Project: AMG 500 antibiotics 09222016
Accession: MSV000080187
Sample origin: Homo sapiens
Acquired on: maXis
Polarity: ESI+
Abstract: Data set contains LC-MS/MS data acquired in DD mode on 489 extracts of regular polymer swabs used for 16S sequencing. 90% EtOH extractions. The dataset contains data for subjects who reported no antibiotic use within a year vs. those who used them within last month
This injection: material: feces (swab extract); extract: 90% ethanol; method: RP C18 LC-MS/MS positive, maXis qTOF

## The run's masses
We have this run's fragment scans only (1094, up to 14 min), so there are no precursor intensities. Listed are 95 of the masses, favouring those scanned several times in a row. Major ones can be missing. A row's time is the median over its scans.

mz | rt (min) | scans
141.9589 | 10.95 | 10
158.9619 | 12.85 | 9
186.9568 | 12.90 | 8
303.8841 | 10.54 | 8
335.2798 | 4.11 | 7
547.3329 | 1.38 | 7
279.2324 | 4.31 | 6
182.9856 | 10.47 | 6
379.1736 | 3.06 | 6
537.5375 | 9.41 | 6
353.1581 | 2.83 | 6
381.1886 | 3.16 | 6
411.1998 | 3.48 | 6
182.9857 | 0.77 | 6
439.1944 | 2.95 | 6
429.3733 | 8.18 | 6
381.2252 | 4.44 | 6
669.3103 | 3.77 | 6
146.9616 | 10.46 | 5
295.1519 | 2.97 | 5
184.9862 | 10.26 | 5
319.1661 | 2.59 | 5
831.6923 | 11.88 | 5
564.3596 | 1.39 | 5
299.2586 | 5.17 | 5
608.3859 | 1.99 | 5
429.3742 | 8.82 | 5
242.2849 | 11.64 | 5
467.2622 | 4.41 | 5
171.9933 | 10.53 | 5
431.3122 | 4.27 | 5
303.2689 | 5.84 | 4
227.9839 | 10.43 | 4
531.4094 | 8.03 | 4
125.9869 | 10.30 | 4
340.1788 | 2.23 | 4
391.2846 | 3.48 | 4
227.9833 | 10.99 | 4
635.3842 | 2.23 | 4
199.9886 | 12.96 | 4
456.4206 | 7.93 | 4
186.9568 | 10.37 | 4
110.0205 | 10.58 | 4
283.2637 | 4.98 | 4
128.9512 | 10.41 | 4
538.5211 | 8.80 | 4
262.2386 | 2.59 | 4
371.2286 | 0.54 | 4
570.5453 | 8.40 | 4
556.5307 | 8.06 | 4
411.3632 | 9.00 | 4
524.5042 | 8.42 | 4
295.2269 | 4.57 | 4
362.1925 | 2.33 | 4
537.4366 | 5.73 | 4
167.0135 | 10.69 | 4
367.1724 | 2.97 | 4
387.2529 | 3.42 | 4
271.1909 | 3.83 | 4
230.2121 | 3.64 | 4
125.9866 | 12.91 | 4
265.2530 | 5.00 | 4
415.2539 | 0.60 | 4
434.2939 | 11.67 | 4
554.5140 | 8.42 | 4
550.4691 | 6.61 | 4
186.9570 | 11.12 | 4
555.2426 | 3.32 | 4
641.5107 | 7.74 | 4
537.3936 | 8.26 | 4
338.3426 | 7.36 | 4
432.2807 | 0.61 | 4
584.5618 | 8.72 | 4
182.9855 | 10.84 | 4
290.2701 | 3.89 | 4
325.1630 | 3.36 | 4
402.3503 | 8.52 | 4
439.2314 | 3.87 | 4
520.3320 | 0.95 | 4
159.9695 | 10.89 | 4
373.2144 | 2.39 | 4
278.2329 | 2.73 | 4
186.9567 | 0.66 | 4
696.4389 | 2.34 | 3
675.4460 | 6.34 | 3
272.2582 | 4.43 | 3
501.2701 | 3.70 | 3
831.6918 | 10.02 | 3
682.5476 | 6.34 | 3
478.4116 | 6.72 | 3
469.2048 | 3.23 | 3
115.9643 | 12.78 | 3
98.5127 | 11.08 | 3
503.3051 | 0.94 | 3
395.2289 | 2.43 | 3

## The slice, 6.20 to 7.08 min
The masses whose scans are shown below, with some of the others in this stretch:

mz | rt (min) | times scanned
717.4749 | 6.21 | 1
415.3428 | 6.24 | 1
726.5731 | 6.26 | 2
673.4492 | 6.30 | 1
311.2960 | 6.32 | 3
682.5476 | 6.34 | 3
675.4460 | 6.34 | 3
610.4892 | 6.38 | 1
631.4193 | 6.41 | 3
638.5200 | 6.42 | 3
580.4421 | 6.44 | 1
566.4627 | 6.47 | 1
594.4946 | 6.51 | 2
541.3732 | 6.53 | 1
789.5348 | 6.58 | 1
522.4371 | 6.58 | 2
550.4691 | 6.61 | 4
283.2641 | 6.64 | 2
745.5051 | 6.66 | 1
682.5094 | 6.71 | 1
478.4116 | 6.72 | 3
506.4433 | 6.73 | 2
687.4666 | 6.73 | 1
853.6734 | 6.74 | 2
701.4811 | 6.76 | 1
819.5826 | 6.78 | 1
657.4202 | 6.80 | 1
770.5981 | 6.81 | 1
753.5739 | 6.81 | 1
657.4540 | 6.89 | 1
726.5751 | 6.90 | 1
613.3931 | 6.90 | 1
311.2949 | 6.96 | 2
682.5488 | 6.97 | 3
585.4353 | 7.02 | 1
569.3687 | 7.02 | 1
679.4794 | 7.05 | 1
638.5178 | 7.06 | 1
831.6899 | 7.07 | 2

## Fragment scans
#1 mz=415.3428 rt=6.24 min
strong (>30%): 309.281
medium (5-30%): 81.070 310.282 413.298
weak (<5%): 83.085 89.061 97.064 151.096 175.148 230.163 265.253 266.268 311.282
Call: C24H47O5+; most likely C24H46O5 as [M+H]+. No structure assigned.

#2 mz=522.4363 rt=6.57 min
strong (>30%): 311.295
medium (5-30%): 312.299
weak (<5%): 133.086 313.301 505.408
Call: Composition C28H60NO7+; not identified further. Some main peaks are unassigned, so the spectrum may be mixed.

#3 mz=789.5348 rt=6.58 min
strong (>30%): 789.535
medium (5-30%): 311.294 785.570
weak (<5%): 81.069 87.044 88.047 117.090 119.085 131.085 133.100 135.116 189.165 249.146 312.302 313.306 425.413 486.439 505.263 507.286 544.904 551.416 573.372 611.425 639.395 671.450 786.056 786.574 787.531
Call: Small ions: 87.044 C4H7O2+.

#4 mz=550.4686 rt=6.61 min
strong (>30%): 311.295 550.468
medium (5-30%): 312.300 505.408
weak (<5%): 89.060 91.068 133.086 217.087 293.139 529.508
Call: Composition C30H64NO7+; not identified further. Some main peaks are unassigned, so the spectrum may be mixed.

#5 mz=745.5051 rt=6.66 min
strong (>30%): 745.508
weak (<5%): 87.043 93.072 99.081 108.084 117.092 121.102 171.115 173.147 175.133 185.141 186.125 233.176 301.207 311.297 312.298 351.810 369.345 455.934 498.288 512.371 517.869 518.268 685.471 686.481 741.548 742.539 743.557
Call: Best ion formula, uncertain: C38H74NaO12+. Another ion of the same compound would help confirm this.

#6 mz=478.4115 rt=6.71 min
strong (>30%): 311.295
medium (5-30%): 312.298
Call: Composition C26H56NO6+; not identified further. Some main peaks are unassigned, so the spectrum may be mixed.

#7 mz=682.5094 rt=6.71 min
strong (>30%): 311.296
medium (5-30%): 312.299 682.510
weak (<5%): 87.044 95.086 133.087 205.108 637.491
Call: Best ion formula, uncertain: C35H72NO11+.
Ranked candidates for C35H68O11 [M+NH4]+:
  CCCCCCCCCCCCCCCCCC(=O)OCCOCCOCCOCCOCCOCCOCCOCC(=O)OC: 0.12
  CCCCCCCCCCCCCCCCCC(=O)OCCOCCOCCOCCOCCOCCOCCOCCC(=O)O: 0.06
  CCCCCCCCCCCCCCCCCC(=O)OCCOCCOCCOCCOCCOCCOCCOCCOC=O (in silico): 0.05
  other: 0.77

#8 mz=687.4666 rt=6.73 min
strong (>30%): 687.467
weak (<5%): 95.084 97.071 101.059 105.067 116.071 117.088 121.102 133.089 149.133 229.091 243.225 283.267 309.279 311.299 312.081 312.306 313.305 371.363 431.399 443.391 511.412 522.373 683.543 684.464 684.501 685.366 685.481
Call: Small ions: 149.133 C11H17+, 121.102 C9H13+, 116.071 C5H10NO2+.

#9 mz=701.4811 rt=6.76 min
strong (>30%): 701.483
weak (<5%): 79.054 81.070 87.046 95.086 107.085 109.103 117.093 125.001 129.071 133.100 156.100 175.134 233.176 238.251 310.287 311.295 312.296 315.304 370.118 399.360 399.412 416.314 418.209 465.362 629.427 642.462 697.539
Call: Best ion formula, uncertain: C36H70NaO11+. This scan alone may not settle the call.

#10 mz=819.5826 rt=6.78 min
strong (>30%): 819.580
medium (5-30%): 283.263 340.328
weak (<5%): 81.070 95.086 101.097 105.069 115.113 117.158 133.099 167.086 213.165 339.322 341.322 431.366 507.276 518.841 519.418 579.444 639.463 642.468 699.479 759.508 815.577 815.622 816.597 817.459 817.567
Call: Best ion formula, uncertain: C42H84NaO13+. Another ion of the same compound would help confirm this.

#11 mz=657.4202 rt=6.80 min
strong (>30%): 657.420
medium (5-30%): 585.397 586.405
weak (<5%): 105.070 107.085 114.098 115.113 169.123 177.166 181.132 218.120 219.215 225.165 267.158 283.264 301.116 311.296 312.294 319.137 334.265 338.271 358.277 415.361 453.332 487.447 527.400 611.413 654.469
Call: Small ions: 115.113 C7H15O+, 105.070 C8H9+.

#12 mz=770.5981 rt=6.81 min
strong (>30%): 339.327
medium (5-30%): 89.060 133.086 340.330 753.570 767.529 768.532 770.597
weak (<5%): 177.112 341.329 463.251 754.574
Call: C40H84NO12+; most likely C40H80O12 as [M+NH4]+. No structure assigned.
Ranked candidates for C40H80O12 [M+NH4]+:
  CCCCCCCCCCCCCCCCCCCC(=O)OCCOCCOCCOCCOCCOCCOCCOCCOCCOCCO (in silico): 0.14
  CCCCCCCCC=CCCCCCCCCOCCOCCOCCOCCOCCOCCOCCOCCOCCOCCOCCO (in silico): 0.03
  other: 0.83

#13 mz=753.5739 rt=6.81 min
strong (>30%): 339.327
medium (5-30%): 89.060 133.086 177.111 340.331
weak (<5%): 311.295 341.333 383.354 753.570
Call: Elutes with scan 12, and together they fit one molecule, C40H80O12, as [M+NH4]+ there and [M+H]+ here. That would make the ion C40H81O12+.
Ranked candidates for C40H80O12 [M+H]+:
  CCCCCCCCCCCCCCCCCCCC(=O)OCCOCCOCCOCCOCCOCCOCCOCCOCCOCCO (in silico): 0.20
  other: 0.80

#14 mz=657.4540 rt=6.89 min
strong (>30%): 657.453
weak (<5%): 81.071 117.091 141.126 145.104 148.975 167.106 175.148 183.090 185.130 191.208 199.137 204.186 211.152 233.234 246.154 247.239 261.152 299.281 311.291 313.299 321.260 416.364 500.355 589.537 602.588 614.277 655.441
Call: Best ion formula, uncertain: C34H66NaO10+. This scan alone may not settle the call.

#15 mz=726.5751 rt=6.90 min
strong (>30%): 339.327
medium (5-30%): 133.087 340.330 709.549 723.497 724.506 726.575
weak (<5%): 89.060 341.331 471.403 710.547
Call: Assigned product ions: 709.549 C38H77O11+, 339.327 C22H43O2+. C38H80NO11+; most likely C38H76O11 as [M+NH4]+. No structure assigned.
Ranked candidates for C38H76O11 [M+NH4]+:
  CCCCCCCCC=CCCCCCCCCOCCOCCOCCOCCOCCOCCOCCOCCOCCOCCO: 0.23
  CCCCCCCCCCCCCCCCCCCC(=O)OCCOCCOCCOCCOCCOCCOCCOCCOCCO (in silico): 0.11
  other: 0.66

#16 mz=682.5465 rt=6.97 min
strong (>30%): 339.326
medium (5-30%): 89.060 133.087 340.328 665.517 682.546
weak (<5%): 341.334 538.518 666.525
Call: C36H76NO10+; most likely C36H72O10 as [M+NH4]+. No structure assigned.
Ranked candidates for C36H72O10 [M+NH4]+:
  CCCCCCCCCCCCCCCCCCCC(=O)OCCOCCOCCOCCOCCOCCOCCOCCO (in silico): 0.18
  CCCCCCCCC=CCCCCCCCCOCCOCCOCCOCCOCCOCCOCCOCCOCCO: 0.05
  other: 0.77

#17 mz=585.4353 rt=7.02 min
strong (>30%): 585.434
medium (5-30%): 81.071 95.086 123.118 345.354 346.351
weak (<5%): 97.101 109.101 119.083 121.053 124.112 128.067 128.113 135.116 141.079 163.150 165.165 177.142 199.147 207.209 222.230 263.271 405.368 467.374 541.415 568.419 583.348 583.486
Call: Best ion formula, uncertain: C33H61O8+. This scan alone may not settle the call.

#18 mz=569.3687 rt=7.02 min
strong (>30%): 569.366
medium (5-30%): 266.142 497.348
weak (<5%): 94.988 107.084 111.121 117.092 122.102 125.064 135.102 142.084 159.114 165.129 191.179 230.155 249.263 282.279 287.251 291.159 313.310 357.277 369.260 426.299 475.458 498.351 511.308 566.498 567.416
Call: Small ions: 165.129 C11H17O+, 135.102 C6H15O3+, 117.092 C6H13O2+.

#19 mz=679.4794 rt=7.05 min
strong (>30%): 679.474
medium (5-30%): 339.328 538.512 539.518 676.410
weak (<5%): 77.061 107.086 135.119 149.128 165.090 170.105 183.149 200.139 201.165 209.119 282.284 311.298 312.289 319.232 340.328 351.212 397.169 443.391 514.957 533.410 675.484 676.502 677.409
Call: Small ions: 149.128 C6H17N2O2+, 107.086 C8H11+.

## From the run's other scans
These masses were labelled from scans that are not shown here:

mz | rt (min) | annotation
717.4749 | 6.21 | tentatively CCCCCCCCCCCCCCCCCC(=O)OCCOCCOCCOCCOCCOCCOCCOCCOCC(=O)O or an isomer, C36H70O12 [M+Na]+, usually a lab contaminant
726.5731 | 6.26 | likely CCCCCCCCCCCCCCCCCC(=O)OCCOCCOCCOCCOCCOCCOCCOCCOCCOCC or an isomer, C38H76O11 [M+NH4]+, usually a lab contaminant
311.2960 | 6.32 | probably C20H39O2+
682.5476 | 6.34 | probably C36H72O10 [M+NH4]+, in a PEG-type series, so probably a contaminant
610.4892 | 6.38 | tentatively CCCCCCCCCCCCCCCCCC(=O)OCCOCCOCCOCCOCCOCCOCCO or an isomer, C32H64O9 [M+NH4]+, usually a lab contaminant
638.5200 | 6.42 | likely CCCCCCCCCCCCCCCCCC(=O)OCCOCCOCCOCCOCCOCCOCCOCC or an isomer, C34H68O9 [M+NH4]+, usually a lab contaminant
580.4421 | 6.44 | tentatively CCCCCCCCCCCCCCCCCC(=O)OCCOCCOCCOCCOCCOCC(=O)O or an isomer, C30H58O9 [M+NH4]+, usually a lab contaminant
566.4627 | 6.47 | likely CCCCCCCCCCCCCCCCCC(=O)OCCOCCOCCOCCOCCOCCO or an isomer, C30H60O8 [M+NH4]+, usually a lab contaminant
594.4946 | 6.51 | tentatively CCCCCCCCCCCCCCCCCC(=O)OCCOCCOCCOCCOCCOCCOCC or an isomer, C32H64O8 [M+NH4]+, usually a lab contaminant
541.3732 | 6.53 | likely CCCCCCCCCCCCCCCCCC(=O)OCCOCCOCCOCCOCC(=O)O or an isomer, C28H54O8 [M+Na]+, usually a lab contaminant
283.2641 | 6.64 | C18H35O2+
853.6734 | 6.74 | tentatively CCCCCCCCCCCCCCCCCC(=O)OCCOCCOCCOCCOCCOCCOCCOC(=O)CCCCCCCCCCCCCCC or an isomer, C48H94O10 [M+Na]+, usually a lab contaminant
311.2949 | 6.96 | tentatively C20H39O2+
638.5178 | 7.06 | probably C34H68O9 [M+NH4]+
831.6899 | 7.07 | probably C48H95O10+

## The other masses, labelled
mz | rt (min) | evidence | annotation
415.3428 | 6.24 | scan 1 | probably C24H46O5 [M+H]+
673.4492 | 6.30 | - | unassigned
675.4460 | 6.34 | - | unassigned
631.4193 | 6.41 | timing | probably [M+K]+ of the molecule that gives 610.4892 (tentatively CCCCCCCCCCCCCCCCCC(=O)OCCOCCOCCOCCOCCOCCOCCO or an isomer), usually a lab contaminant
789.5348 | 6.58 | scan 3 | unassigned
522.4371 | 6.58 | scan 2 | probably C28H60NO7+ (the spectrum may be mixed)
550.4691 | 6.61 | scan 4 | probably C30H64NO7+ (the spectrum may be mixed), in a PEG-type series, so probably a contaminant
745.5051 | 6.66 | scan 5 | tentatively C38H74NaO12+
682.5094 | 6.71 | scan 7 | tentatively C35H72NO11+
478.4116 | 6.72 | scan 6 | probably C26H56NO6+ (the spectrum may be mixed)
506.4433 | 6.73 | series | likely a PEG-type polymer or detergent, in a series with steps of C2H4O
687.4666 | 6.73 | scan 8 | unassigned
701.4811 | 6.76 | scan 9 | tentatively C36H70NaO11+
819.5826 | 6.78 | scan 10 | tentatively C42H84NaO13+
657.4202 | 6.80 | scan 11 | unassigned
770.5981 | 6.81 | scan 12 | probably C40H80O12 [M+NH4]+
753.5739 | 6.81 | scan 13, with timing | probably [M+H]+ of the molecule that gives 770.5981 (C40H80O12)
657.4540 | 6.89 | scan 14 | tentatively C34H66NaO10+
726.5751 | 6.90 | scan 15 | probably C38H76O11 [M+NH4]+
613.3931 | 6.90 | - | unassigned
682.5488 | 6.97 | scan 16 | probably C36H72O10 [M+NH4]+
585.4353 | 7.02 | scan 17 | tentatively C33H61O8+
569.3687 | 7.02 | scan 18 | unassigned
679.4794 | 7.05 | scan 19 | unassigned

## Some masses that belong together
- At 6.38 min, 2 masses probably come from one molecule, tentatively CCCCCCCCCCCCCCCCCC(=O)OCCOCCOCCOCCOCCOCCOCCO or an isomer (C32H64O9), usually a lab contaminant: 610.4892 [M+NH4]+ and 631.4193 [M+K]+.
- At 6.81 min, 2 masses probably come from one molecule, C40H80O12: 770.5981 [M+NH4]+ and 753.5739 [M+H]+.